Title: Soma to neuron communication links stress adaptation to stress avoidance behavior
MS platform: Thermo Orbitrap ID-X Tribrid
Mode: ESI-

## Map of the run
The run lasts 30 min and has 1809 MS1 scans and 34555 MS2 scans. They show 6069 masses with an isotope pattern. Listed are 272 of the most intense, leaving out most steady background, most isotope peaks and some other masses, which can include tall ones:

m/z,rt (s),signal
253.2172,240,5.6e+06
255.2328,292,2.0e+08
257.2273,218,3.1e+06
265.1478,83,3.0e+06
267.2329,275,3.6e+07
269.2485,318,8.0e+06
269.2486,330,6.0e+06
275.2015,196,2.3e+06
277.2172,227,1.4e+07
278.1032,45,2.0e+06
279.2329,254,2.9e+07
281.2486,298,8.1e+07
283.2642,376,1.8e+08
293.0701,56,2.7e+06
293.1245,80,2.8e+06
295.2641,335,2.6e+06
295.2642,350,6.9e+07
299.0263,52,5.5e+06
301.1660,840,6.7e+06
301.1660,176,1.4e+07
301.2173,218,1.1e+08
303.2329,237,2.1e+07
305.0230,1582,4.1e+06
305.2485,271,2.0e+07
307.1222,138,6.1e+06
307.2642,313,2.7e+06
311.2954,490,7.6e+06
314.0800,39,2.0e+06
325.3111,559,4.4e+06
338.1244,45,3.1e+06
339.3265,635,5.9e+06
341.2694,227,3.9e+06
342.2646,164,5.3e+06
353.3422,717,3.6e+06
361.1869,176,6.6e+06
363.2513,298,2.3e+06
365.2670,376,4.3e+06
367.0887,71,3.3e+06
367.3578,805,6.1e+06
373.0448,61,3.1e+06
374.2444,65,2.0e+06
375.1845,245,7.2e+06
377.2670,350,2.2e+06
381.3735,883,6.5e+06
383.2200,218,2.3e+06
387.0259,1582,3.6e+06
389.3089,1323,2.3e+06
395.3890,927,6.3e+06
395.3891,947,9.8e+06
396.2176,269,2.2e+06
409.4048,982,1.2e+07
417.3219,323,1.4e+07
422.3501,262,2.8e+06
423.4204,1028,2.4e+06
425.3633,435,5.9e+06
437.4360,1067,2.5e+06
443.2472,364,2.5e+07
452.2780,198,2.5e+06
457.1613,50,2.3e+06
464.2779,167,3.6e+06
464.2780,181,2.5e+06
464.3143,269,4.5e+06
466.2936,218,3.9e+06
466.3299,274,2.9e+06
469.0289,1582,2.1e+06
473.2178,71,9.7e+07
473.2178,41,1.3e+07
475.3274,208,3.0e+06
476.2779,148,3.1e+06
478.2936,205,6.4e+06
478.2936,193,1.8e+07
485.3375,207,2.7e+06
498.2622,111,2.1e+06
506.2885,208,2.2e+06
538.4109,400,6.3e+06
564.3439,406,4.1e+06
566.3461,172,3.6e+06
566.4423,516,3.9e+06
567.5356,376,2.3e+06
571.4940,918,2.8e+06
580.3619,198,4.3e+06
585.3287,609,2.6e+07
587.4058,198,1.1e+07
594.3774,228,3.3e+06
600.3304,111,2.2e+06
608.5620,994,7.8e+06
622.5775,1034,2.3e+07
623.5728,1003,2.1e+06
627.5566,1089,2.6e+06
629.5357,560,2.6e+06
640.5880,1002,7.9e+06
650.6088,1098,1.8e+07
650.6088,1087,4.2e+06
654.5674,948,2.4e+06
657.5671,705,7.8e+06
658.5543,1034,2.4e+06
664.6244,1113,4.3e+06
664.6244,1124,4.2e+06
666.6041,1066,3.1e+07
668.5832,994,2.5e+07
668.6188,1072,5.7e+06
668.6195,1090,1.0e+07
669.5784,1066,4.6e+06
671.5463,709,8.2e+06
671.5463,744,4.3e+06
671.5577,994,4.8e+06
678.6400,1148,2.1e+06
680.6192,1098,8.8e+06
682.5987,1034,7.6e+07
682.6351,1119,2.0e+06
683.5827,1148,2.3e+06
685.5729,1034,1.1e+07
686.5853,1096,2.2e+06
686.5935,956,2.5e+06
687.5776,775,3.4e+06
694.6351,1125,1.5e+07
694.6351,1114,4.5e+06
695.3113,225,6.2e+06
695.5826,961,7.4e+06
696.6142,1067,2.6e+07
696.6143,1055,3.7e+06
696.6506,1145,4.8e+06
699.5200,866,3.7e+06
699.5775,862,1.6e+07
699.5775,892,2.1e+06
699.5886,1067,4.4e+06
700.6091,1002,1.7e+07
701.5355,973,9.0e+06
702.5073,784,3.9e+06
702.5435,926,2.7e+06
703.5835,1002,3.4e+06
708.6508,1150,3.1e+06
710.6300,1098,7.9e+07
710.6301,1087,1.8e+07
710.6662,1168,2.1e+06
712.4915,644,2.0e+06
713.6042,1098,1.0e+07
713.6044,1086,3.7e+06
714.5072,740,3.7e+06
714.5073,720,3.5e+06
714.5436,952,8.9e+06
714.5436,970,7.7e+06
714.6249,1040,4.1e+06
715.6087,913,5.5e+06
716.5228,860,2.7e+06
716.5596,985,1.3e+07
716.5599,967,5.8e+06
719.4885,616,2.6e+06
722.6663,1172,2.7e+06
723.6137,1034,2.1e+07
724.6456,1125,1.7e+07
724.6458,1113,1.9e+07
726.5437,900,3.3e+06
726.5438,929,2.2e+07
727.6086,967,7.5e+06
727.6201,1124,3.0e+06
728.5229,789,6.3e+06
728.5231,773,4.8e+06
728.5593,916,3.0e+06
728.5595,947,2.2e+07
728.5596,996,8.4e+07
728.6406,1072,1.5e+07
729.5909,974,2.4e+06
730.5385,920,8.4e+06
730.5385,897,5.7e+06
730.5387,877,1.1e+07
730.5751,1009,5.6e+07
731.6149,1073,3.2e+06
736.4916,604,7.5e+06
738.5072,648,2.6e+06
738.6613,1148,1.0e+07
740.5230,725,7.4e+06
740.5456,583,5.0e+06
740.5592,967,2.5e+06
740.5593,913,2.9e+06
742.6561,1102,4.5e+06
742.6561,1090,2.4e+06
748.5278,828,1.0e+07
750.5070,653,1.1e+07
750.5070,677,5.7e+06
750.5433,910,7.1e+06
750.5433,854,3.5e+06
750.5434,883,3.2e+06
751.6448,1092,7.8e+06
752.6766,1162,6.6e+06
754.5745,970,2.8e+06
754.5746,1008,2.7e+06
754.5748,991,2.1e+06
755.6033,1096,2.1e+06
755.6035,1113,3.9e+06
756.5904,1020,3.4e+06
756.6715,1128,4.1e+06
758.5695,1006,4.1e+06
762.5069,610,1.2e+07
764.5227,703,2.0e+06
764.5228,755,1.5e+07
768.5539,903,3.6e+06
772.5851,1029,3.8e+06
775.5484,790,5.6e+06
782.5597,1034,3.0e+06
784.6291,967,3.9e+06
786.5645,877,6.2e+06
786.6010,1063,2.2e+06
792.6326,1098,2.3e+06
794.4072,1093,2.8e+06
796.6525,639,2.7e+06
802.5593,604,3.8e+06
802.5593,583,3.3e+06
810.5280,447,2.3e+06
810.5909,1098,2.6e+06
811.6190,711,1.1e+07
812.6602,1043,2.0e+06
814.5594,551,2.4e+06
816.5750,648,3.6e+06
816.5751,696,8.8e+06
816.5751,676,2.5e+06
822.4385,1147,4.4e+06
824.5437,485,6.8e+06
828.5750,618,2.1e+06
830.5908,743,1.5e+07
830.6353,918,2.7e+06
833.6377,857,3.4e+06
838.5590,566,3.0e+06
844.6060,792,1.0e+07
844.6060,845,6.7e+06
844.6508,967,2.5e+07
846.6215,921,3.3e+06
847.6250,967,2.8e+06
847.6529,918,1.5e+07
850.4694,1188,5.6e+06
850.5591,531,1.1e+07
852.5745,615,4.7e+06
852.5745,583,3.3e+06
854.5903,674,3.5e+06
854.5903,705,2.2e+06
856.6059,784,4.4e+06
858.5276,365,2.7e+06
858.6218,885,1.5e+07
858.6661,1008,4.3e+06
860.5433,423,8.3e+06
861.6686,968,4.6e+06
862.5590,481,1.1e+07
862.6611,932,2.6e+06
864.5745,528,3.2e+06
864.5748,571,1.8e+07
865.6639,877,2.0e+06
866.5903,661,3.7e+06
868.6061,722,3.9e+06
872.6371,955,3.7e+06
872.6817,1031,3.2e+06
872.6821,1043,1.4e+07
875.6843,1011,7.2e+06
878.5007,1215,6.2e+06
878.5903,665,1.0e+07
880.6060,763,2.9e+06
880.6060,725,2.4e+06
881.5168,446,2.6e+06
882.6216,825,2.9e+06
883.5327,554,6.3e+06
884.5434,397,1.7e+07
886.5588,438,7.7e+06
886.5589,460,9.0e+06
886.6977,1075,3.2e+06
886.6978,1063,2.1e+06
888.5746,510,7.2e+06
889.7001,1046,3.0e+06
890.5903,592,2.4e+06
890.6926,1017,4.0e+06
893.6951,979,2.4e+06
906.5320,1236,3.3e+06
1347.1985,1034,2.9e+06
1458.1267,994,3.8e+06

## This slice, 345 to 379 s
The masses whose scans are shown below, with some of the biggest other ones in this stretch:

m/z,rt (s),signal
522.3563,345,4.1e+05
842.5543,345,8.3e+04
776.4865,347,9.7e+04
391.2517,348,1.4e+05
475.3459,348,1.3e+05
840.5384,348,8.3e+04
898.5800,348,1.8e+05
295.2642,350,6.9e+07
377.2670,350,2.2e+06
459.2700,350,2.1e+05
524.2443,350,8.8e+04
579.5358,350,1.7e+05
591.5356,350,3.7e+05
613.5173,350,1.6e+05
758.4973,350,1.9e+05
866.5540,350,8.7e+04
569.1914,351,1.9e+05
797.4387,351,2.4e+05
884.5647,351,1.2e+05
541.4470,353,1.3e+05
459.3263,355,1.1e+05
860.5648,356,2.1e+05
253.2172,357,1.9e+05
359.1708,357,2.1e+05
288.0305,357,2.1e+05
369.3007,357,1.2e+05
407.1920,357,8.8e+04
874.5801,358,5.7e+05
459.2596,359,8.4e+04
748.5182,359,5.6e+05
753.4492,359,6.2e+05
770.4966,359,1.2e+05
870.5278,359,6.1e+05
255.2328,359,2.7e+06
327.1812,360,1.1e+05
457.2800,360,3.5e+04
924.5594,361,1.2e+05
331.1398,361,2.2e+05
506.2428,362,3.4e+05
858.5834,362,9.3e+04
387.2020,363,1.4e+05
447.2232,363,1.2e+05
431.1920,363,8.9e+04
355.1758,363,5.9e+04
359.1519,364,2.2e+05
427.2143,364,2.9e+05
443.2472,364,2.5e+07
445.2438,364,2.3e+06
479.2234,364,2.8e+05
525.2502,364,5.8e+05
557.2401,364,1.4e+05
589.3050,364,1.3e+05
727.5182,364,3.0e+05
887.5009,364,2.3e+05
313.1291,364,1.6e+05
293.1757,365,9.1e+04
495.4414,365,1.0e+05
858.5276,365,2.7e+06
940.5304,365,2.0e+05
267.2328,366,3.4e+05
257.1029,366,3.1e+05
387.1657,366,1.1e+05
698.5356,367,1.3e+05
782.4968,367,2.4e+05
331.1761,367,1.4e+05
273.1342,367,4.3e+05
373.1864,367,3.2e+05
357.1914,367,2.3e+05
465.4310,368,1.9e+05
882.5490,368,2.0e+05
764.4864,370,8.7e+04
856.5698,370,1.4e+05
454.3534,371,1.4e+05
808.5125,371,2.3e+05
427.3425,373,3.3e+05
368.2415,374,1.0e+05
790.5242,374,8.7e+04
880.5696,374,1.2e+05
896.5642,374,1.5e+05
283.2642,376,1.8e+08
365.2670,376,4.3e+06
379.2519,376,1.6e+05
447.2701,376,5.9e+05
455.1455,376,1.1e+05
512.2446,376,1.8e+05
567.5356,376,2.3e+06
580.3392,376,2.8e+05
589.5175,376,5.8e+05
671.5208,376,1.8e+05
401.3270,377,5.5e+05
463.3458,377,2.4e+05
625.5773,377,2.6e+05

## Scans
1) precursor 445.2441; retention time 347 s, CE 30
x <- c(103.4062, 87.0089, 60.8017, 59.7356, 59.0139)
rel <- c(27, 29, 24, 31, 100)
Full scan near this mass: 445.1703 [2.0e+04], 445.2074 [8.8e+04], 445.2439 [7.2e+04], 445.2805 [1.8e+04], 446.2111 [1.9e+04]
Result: Best ion formula, uncertain: C22H37O9-. Confidence 0.75. The spectrum may be mixed.
Assigned peaks: 59.0139: C2H3O2- | 87.0089: C3H3O3-

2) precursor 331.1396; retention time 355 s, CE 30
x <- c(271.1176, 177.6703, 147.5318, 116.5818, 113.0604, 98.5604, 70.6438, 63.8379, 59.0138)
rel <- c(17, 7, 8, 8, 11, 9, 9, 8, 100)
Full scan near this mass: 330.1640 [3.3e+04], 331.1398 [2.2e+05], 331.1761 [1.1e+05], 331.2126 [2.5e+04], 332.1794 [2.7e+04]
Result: Composition C15H23O8-; not identified further. Confidence 0.99.
Assigned peaks: 59.0138: C2H3O2- | 113.0604: C6H9O2-

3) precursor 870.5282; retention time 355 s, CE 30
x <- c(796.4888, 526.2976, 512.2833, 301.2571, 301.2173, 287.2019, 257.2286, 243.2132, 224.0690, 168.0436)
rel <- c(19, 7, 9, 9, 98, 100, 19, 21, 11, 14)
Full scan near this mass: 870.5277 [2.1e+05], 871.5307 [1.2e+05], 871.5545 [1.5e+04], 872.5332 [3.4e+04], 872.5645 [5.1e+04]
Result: [M+CH3COO]- of PC 19:5_20:5, C47H74NO8P (rule-based lipid annotation).
Assigned peaks: 168.0436: C4H11NO4P- | 224.0690: C7H15NO5P- | 287.2019: C19H27O2- | 301.2173: C20H29O2-

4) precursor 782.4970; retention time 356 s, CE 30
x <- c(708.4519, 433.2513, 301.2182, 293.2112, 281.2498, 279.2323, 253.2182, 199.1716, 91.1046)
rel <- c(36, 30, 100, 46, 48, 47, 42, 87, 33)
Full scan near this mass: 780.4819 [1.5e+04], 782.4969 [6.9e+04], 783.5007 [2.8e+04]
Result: Best ion formula, uncertain: C42H73NO10P-. A better scan would help confirm this. Confidence 0.72.
Assigned peaks: 253.2182: C16H29O2- | 279.2323: C18H31O2- | 293.2112: C18H29O3- | 301.2182: C20H29O2- | 433.2513: C25H38O4P-

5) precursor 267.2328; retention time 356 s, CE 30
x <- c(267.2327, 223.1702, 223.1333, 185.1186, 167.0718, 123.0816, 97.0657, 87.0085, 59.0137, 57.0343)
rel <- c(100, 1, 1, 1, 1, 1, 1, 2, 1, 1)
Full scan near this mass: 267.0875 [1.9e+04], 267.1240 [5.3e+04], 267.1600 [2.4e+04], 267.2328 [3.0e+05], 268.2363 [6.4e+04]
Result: Ion C17H31O2-, likely [M-H]- of C17H32O2; structure open.

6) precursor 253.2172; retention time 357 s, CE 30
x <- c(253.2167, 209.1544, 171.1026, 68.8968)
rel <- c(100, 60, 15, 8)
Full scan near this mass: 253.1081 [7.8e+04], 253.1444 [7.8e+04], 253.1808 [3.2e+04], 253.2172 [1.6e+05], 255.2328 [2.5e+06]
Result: Ion C16H29O2-, likely [M-H]- of C16H30O2; structure open. Confidence 0.74. The spectrum may be mixed.
Assigned peaks: 209.1544: C13H21O2- loss of C3H8 | 253.2167: C16H29O2- (precursor)

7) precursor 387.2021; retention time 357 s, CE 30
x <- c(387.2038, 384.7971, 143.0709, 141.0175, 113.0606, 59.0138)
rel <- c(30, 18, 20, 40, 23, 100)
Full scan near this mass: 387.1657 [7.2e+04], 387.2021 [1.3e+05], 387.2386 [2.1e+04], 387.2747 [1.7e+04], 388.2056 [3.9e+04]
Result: Best ion formula, uncertain: C19H31O8-. Confidence 0.72.
Assigned peaks: 59.0138: C2H3O2- | 113.0606: C6H9O2- | 143.0709: C7H11O3- | 387.2038: C19H31O8- (precursor)

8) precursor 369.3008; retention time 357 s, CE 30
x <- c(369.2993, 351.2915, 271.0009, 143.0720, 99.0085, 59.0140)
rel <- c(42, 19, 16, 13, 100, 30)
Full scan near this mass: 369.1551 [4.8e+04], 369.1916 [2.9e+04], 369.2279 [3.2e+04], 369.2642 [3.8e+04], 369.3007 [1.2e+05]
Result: Ion C22H41O4-, likely [M-H]- of C22H42O4; structure open. Confidence 0.89. The spectrum may be mixed.
Assigned peaks: 59.0140: C2H3O2- | 99.0085: C4H3O3- | 143.0720: C7H11O3- | 369.2993: C22H41O4- (precursor)
Structure candidates for C22H42O4 [M-H]-, most likely first: 4-octadecoxy-4-oxobutanoic acid, CCCCCCCCCCCCCCCCCCOC(=O)CCC(=O)O 30% | 4-(16-methylheptadecoxy)-4-oxobutanoic acid, CC(C)CCCCCCCCCCCCCCCOC(=O)CCC(=O)O 9% | other 61%

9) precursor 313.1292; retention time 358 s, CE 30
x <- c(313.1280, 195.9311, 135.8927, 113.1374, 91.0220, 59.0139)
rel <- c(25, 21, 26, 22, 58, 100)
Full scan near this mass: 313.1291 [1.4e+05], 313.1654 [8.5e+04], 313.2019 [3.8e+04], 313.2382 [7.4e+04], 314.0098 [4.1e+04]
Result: Best ion formula, uncertain: C15H21O7-. A better scan would help confirm this. The spectrum may be mixed.

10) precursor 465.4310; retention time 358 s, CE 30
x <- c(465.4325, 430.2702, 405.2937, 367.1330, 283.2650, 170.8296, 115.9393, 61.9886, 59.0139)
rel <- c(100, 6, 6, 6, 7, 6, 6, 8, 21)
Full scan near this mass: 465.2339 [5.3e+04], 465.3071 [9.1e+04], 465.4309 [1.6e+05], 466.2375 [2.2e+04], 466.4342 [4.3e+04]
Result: Best ion formula, uncertain: C30H57O3-. The spectrum may be mixed.

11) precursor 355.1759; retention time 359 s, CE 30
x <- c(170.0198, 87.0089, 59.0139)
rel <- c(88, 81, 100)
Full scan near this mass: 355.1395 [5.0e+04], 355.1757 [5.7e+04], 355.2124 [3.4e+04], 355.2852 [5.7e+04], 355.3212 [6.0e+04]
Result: Best ion formula, uncertain: C18H27O7-. Confidence 0.55. The spectrum may be mixed.
Assigned peaks: 59.0139: C2H3O2- | 87.0089: C3H3O3-

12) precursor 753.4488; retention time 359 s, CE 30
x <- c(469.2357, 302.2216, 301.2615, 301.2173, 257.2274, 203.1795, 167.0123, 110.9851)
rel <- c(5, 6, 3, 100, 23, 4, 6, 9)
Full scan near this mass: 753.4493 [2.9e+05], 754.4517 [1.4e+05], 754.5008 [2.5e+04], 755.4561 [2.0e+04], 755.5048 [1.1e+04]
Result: [M-H]- of *OCC(COP(=O)(O)OC)O* with * = 2 chains, 40:10 in total, C44H67O8P; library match, given at the level the spectrum supports. Only the total of carbons and double bonds is known.
Assigned peaks: 167.0123: C4H8O5P- | 203.1795: C15H23- | 257.2274: C19H29- | 301.2173: C20H29O2- | 469.2357: C24H38O7P-

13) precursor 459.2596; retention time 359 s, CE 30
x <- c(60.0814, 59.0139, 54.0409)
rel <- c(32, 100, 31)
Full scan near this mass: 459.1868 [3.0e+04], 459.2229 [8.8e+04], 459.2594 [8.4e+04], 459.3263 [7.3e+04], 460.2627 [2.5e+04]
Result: Best ion formula, uncertain: C23H39O9-. A better scan would help confirm this. Confidence 0.78. The spectrum may be mixed.
Assigned peaks: 59.0139: C2H3O2-

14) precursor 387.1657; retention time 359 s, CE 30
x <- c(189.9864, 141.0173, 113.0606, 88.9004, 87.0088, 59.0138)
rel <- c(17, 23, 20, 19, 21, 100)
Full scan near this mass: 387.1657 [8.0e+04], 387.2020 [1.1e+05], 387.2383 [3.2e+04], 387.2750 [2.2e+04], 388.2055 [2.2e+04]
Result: Best ion formula, uncertain: C18H27O9-. A better scan would help confirm this. Confidence 0.88. The spectrum may be mixed.
Assigned peaks: 59.0138: C2H3O2- | 87.0088: C3H3O3- | 113.0606: C6H9O2-

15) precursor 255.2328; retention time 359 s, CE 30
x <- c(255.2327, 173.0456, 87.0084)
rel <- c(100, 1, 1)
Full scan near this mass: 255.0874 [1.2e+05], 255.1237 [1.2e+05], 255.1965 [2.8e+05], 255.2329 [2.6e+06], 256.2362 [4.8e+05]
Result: Best ion formula, uncertain: C16H31O2-. A better scan would help confirm this.

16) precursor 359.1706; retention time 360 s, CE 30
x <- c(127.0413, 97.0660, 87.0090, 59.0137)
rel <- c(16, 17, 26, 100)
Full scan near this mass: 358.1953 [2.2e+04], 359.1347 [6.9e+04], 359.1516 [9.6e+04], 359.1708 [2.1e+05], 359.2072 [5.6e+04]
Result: Best ion formula, uncertain: C17H27O8-. Confidence 0.90. The spectrum may be mixed.
Assigned peaks: 59.0137: C2H3O2- | 87.0090: C3H3O3- | 97.0660: C6H9O-

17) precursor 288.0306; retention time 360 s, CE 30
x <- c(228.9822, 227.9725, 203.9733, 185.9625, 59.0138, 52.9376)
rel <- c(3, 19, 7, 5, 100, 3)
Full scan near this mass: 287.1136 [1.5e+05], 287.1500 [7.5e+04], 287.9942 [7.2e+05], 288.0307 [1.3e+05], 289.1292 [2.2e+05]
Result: Ranked ion formulas (unconfirmed): C11H12Cl2N3O2- 0.17. The spectrum may be mixed.

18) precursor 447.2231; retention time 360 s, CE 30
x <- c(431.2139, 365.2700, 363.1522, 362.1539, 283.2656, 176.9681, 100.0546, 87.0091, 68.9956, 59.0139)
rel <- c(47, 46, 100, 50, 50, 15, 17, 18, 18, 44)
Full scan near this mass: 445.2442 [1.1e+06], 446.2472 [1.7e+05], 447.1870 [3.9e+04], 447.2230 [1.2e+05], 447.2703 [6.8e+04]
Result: Best ion formula, uncertain: C21H35O10-. A better scan would help confirm this. Much of the strong signal is not assigned to this ion. The spectrum may be mixed.

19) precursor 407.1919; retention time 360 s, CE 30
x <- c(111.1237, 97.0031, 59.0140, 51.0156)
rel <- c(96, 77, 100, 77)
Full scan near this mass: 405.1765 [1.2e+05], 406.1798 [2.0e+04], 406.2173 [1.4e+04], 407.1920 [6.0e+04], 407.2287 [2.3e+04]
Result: Best ion formula, uncertain: C18H31O10-. A better scan would help confirm this. Much of the strong signal is not assigned to this ion.

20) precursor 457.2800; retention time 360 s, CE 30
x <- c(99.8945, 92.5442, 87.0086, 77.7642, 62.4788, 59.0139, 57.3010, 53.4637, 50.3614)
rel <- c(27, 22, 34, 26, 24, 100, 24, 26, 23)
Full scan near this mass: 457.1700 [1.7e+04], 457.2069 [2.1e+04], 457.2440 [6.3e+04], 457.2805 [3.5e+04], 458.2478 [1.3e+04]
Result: Best ion formula, uncertain: C24H41O8-. Much of the strong signal is not assigned to this ion. The spectrum may be mixed.

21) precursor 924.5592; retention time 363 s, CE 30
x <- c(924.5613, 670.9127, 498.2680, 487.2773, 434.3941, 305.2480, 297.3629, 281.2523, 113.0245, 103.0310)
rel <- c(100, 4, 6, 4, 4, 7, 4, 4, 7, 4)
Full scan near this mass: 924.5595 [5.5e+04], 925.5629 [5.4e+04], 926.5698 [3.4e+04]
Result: Best ion formula, uncertain: C49H83NO13P-. Confidence 0.52.
Assigned peaks: 113.0245: C5H5O3- | 305.2480: C20H33O2- | 924.5613: C49H83NO13P- (precursor)

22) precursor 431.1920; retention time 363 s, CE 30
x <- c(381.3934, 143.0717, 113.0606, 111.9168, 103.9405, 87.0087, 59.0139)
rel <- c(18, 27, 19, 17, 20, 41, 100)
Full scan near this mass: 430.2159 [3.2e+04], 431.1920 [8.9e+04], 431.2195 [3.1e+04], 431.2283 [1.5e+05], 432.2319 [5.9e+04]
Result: Composition C20H31O10-; not identified further. Confidence 0.95.
Assigned peaks: 59.0139: C2H3O2- | 87.0087: C3H3O3- | 113.0606: C6H9O2- | 143.0717: C7H11O3-

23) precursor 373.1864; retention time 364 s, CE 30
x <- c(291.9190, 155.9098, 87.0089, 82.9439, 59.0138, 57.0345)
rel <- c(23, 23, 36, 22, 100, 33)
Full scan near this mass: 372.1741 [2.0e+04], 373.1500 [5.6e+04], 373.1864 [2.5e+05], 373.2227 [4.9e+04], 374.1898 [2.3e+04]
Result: Composition C18H29O8-; not identified further. Confidence 0.98.
Assigned peaks: 57.0345: C3H5O- | 59.0138: C2H3O2- | 87.0089: C3H3O3-

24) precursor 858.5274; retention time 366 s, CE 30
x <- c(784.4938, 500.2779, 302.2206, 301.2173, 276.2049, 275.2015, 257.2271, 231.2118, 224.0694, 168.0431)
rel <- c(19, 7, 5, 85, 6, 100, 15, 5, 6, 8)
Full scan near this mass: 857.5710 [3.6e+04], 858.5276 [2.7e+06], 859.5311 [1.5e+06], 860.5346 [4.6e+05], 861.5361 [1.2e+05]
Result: Level 3: PC 18:4_20:5 | C46H74NO8P | [M+CH3COO]-. Chain lengths come from the fragments; sn-positions and double-bond positions are open.
Assigned peaks: 168.0431: C4H11NO4P- | 224.0694: C7H15NO5P- | 231.2118: C17H27- | 257.2271: C19H29- | 275.2015: C18H27O2- | 301.2173: C20H29O2- | 500.2779: C25H43NO7P- | 784.4938: C45H71NO8P- loss of C3H6O2

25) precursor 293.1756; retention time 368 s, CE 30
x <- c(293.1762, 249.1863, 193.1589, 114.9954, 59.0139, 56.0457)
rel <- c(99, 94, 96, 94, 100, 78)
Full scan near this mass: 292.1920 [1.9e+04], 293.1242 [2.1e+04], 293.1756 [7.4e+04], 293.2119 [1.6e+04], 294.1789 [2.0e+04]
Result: Composition C17H25O4-; not identified further. Confidence 0.98.
Assigned peaks: 59.0139: C2H3O2- | 193.1589: C13H21O- | 249.1863: C16H25O2- loss of CO2 | 293.1762: C17H25O4- (precursor)

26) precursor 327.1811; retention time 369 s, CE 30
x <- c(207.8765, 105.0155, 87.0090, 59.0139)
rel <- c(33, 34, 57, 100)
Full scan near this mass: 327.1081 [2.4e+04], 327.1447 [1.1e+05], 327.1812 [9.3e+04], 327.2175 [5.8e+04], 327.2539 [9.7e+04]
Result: Composition C17H27O6-; not identified further. Confidence 0.91.
Assigned peaks: 59.0139: C2H3O2- | 87.0090: C3H3O3-

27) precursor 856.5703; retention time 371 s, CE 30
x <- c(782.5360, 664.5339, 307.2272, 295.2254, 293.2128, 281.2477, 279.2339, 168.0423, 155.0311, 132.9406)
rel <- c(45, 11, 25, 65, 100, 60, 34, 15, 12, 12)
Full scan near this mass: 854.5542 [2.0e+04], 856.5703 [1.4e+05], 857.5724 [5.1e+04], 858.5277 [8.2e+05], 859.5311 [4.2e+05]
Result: [M+CH3COO]- of PC 36:4;O, C44H80NO9P. Confidence 0.94.
Assigned peaks: 168.0423: C4H11NO4P- | 279.2339: C18H31O2- | 281.2477: C18H33O2- | 293.2128: C18H29O3- | 307.2272: C19H31O3- | 782.5360: C43H77NO9P- loss of C3H6O2

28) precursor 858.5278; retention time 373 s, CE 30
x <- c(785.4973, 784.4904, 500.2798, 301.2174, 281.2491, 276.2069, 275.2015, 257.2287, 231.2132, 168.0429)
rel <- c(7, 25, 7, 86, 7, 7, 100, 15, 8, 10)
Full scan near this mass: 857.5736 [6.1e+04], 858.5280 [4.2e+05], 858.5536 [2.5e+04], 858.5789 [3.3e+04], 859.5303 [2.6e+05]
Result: Lipid: PC 18:4_20:5 (C46H74NO8P, [M+CH3COO]-).
Assigned peaks: 168.0429: C4H11NO4P- | 275.2015: C18H27O2- | 281.2491: C18H33O2- | 301.2174: C20H29O2- | 784.4904: C45H71NO8P- loss of C3H6O2

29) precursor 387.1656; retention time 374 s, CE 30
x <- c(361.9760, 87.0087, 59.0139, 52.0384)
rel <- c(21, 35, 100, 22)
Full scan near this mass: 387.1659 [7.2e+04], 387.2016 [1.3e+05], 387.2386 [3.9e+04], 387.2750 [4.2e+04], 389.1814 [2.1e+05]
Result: Composition C18H27O9-; not identified further. Confidence 0.93.
Assigned peaks: 59.0139: C2H3O2- | 87.0087: C3H3O3-

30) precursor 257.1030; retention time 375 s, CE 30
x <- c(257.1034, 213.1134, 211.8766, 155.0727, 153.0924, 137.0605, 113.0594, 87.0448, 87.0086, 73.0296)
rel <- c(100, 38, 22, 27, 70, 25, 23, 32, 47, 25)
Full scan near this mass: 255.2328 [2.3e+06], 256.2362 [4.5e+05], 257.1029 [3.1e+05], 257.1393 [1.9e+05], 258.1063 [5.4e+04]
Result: Composition C12H17O6-; not identified further. Confidence 0.99.
Assigned peaks: 73.0296: C3H5O2- | 87.0086: C3H3O3- | 87.0448: C4H7O2- | 137.0605: C8H9O2- | 153.0924: C9H13O2- | 213.1134: C11H17O4- loss of CO2 | 257.1034: C12H17O6- (precursor)

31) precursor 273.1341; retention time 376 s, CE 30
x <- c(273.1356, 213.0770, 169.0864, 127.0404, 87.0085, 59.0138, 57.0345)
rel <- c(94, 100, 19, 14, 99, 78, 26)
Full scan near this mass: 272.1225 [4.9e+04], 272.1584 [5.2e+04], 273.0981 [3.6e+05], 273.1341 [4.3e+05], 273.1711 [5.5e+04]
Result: Composition C13H21O6-; not identified further. Confidence 1.00.
Assigned peaks: 57.0345: C3H5O- | 59.0138: C2H3O2- | 87.0085: C3H3O3- | 127.0404: C6H7O3- | 169.0864: C9H13O3- | 213.0770: C10H13O5- loss of C3H8O | 273.1356: C13H21O6- (precursor)

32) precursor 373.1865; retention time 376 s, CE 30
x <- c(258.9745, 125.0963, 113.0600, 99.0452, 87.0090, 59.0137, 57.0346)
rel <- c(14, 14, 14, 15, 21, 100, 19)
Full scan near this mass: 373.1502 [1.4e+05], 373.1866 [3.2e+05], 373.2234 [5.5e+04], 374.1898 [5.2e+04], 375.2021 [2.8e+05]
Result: Composition C18H29O8-; not identified further. Confidence 0.98.
Assigned peaks: 57.0346: C3H5O- | 59.0137: C2H3O2- | 87.0090: C3H3O3- | 99.0452: C5H7O2- | 113.0600: C6H9O2- | 125.0963: C8H13O-

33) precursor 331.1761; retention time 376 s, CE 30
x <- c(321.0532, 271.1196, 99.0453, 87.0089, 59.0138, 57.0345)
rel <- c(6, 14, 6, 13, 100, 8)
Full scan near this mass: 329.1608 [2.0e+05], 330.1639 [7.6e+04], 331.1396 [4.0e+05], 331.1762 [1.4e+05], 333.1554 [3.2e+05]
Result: Composition C16H27O7-; not identified further. Confidence 0.98.
Assigned peaks: 57.0345: C3H5O- | 59.0138: C2H3O2- | 87.0089: C3H3O3- | 99.0453: C5H7O2- | 271.1196: C13H19O6- loss of C3H8O

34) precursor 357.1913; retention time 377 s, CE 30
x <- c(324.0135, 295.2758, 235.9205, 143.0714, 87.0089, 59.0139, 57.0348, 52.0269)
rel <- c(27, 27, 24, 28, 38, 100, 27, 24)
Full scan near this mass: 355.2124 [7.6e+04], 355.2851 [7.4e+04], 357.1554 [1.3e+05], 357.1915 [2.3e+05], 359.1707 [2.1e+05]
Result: Composition C18H29O7-; not identified further. Confidence 0.94.
Assigned peaks: 57.0348: C3H5O- | 59.0139: C2H3O2- | 87.0089: C3H3O3- | 143.0714: C7H11O3-

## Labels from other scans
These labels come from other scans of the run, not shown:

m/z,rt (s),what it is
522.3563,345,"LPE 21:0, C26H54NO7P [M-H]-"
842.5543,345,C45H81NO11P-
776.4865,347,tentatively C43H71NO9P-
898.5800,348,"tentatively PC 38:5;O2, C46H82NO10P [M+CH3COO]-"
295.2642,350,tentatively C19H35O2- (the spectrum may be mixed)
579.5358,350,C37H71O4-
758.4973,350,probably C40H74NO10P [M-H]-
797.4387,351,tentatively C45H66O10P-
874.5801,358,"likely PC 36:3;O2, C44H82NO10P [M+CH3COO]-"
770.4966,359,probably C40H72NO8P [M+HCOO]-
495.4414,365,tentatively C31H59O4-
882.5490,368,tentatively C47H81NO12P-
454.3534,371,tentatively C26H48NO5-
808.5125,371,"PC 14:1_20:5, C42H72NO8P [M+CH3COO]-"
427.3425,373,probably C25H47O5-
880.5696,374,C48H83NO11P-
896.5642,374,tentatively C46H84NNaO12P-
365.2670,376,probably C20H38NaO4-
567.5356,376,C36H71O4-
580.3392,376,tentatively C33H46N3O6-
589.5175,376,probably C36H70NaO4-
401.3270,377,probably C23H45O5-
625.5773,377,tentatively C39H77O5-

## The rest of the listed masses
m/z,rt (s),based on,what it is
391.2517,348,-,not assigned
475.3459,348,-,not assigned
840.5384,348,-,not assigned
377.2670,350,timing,probably [M-H+CH3COONa]- of the molecule that gives 295.2642 (tentatively C19H36O2)
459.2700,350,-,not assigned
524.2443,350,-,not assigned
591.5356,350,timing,probably [2M-H]- of the molecule that gives 295.2642 (tentatively C19H36O2)
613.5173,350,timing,probably [2M+Na-2H]- of the molecule that gives 295.2642 (tentatively C19H36O2)
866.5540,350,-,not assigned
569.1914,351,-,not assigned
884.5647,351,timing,probably [M+HCOO]- of the molecule that gives 898.5800 (tentatively PC 38:5;O2)
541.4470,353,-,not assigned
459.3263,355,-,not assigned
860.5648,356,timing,probably [M+HCOO]- of the molecule that gives 874.5801 (likely PC 36:3;O2)
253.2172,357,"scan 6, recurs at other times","probably C16H30O2 [M-H]- (the spectrum may be mixed) (perhaps background, or a peak's tail)"
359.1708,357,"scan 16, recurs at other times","tentatively C17H27O8- (the spectrum may be mixed) (perhaps background, or a peak's tail)"
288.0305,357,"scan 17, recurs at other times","not assigned (perhaps background, or a peak's tail)"
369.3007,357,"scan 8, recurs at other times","probably C22H42O4 [M-H]- (the spectrum may be mixed) (perhaps background, or a peak's tail)"
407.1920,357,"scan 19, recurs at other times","tentatively C18H31O10- (the spectrum may be mixed) (perhaps background, or a peak's tail)"
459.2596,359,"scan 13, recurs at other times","tentatively C23H39O9- (the spectrum may be mixed) (perhaps background, or a peak's tail)"
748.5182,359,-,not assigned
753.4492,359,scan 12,probably C44H67O8P [M-H]-
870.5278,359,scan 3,"PC 19:5_20:5, C47H74NO8P [M+CH3COO]-"
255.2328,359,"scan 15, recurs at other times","tentatively C16H31O2- (perhaps background, or a peak's tail)"
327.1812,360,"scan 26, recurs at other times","C17H27O6- (perhaps background, or a peak's tail)"
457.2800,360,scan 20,tentatively C24H41O8- (the spectrum may be mixed)
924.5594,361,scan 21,tentatively C49H83NO13P-
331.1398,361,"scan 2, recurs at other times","C15H23O8- (perhaps background, or a peak's tail)"
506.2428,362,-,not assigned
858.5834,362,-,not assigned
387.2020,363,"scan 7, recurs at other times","tentatively C19H31O8- (perhaps background, or a peak's tail)"
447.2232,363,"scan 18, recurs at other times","tentatively C21H35O10- (the spectrum may be mixed) (perhaps background, or a peak's tail)"
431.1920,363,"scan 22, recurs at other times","C20H31O10- (perhaps background, or a peak's tail)"
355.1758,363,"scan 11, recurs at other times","tentatively C18H27O7- (the spectrum may be mixed) (perhaps background, or a peak's tail)"
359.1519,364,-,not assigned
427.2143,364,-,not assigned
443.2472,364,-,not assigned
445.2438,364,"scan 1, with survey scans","probably an isotope peak of 443.2472, and not the ion that its scan alone suggests"
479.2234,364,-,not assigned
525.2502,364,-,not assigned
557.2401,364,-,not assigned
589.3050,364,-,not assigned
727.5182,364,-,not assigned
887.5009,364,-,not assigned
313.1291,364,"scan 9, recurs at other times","tentatively C15H21O7- (the spectrum may be mixed) (perhaps background, or a peak's tail)"
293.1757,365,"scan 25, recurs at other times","C17H25O4- (perhaps background, or a peak's tail)"
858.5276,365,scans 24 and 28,"PC 18:4_20:5, C46H74NO8P [M+CH3COO]-"
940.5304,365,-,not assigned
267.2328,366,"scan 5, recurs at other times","probably C17H32O2 [M-H]- (perhaps background, or a peak's tail)"
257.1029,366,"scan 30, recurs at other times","C12H17O6- (perhaps background, or a peak's tail)"
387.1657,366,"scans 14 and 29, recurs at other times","tentatively C18H27O9- (the spectrum may be mixed) (perhaps background, or a peak's tail)"
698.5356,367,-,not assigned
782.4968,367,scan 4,tentatively C42H73NO10P-
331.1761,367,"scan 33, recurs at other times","C16H27O7- (perhaps background, or a peak's tail)"
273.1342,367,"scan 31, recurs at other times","C13H21O6- (perhaps background, or a peak's tail)"
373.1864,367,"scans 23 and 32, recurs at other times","C18H29O8- (perhaps background, or a peak's tail)"
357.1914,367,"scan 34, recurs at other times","C18H29O7- (perhaps background, or a peak's tail)"
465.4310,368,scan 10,tentatively C30H57O3- (the spectrum may be mixed)
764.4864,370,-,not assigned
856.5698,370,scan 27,"PC 36:4;O, C44H80NO9P [M+CH3COO]-"
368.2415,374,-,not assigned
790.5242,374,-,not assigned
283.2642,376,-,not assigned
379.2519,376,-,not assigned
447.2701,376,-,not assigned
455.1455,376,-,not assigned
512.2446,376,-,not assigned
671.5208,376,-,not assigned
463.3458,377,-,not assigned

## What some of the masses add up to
- At 348 s, 2 masses probably come from one molecule, tentatively PC 38:5;O2 (C46H82NO10P): 898.5800 [M+CH3COO]- and 884.5647 [M+HCOO]-.
- At 350 s, 4 masses probably come from one molecule, C19H36O2: 295.2642 [M-H]-, 377.2670 [M-H+CH3COONa]-, 591.5356 [2M-H]- and 613.5173 [2M+Na-2H]-.
- At 358 s, 2 masses probably come from one molecule, likely PC 36:3;O2 (C44H82NO10P): 874.5801 [M+CH3COO]- and 860.5648 [M+HCOO]-.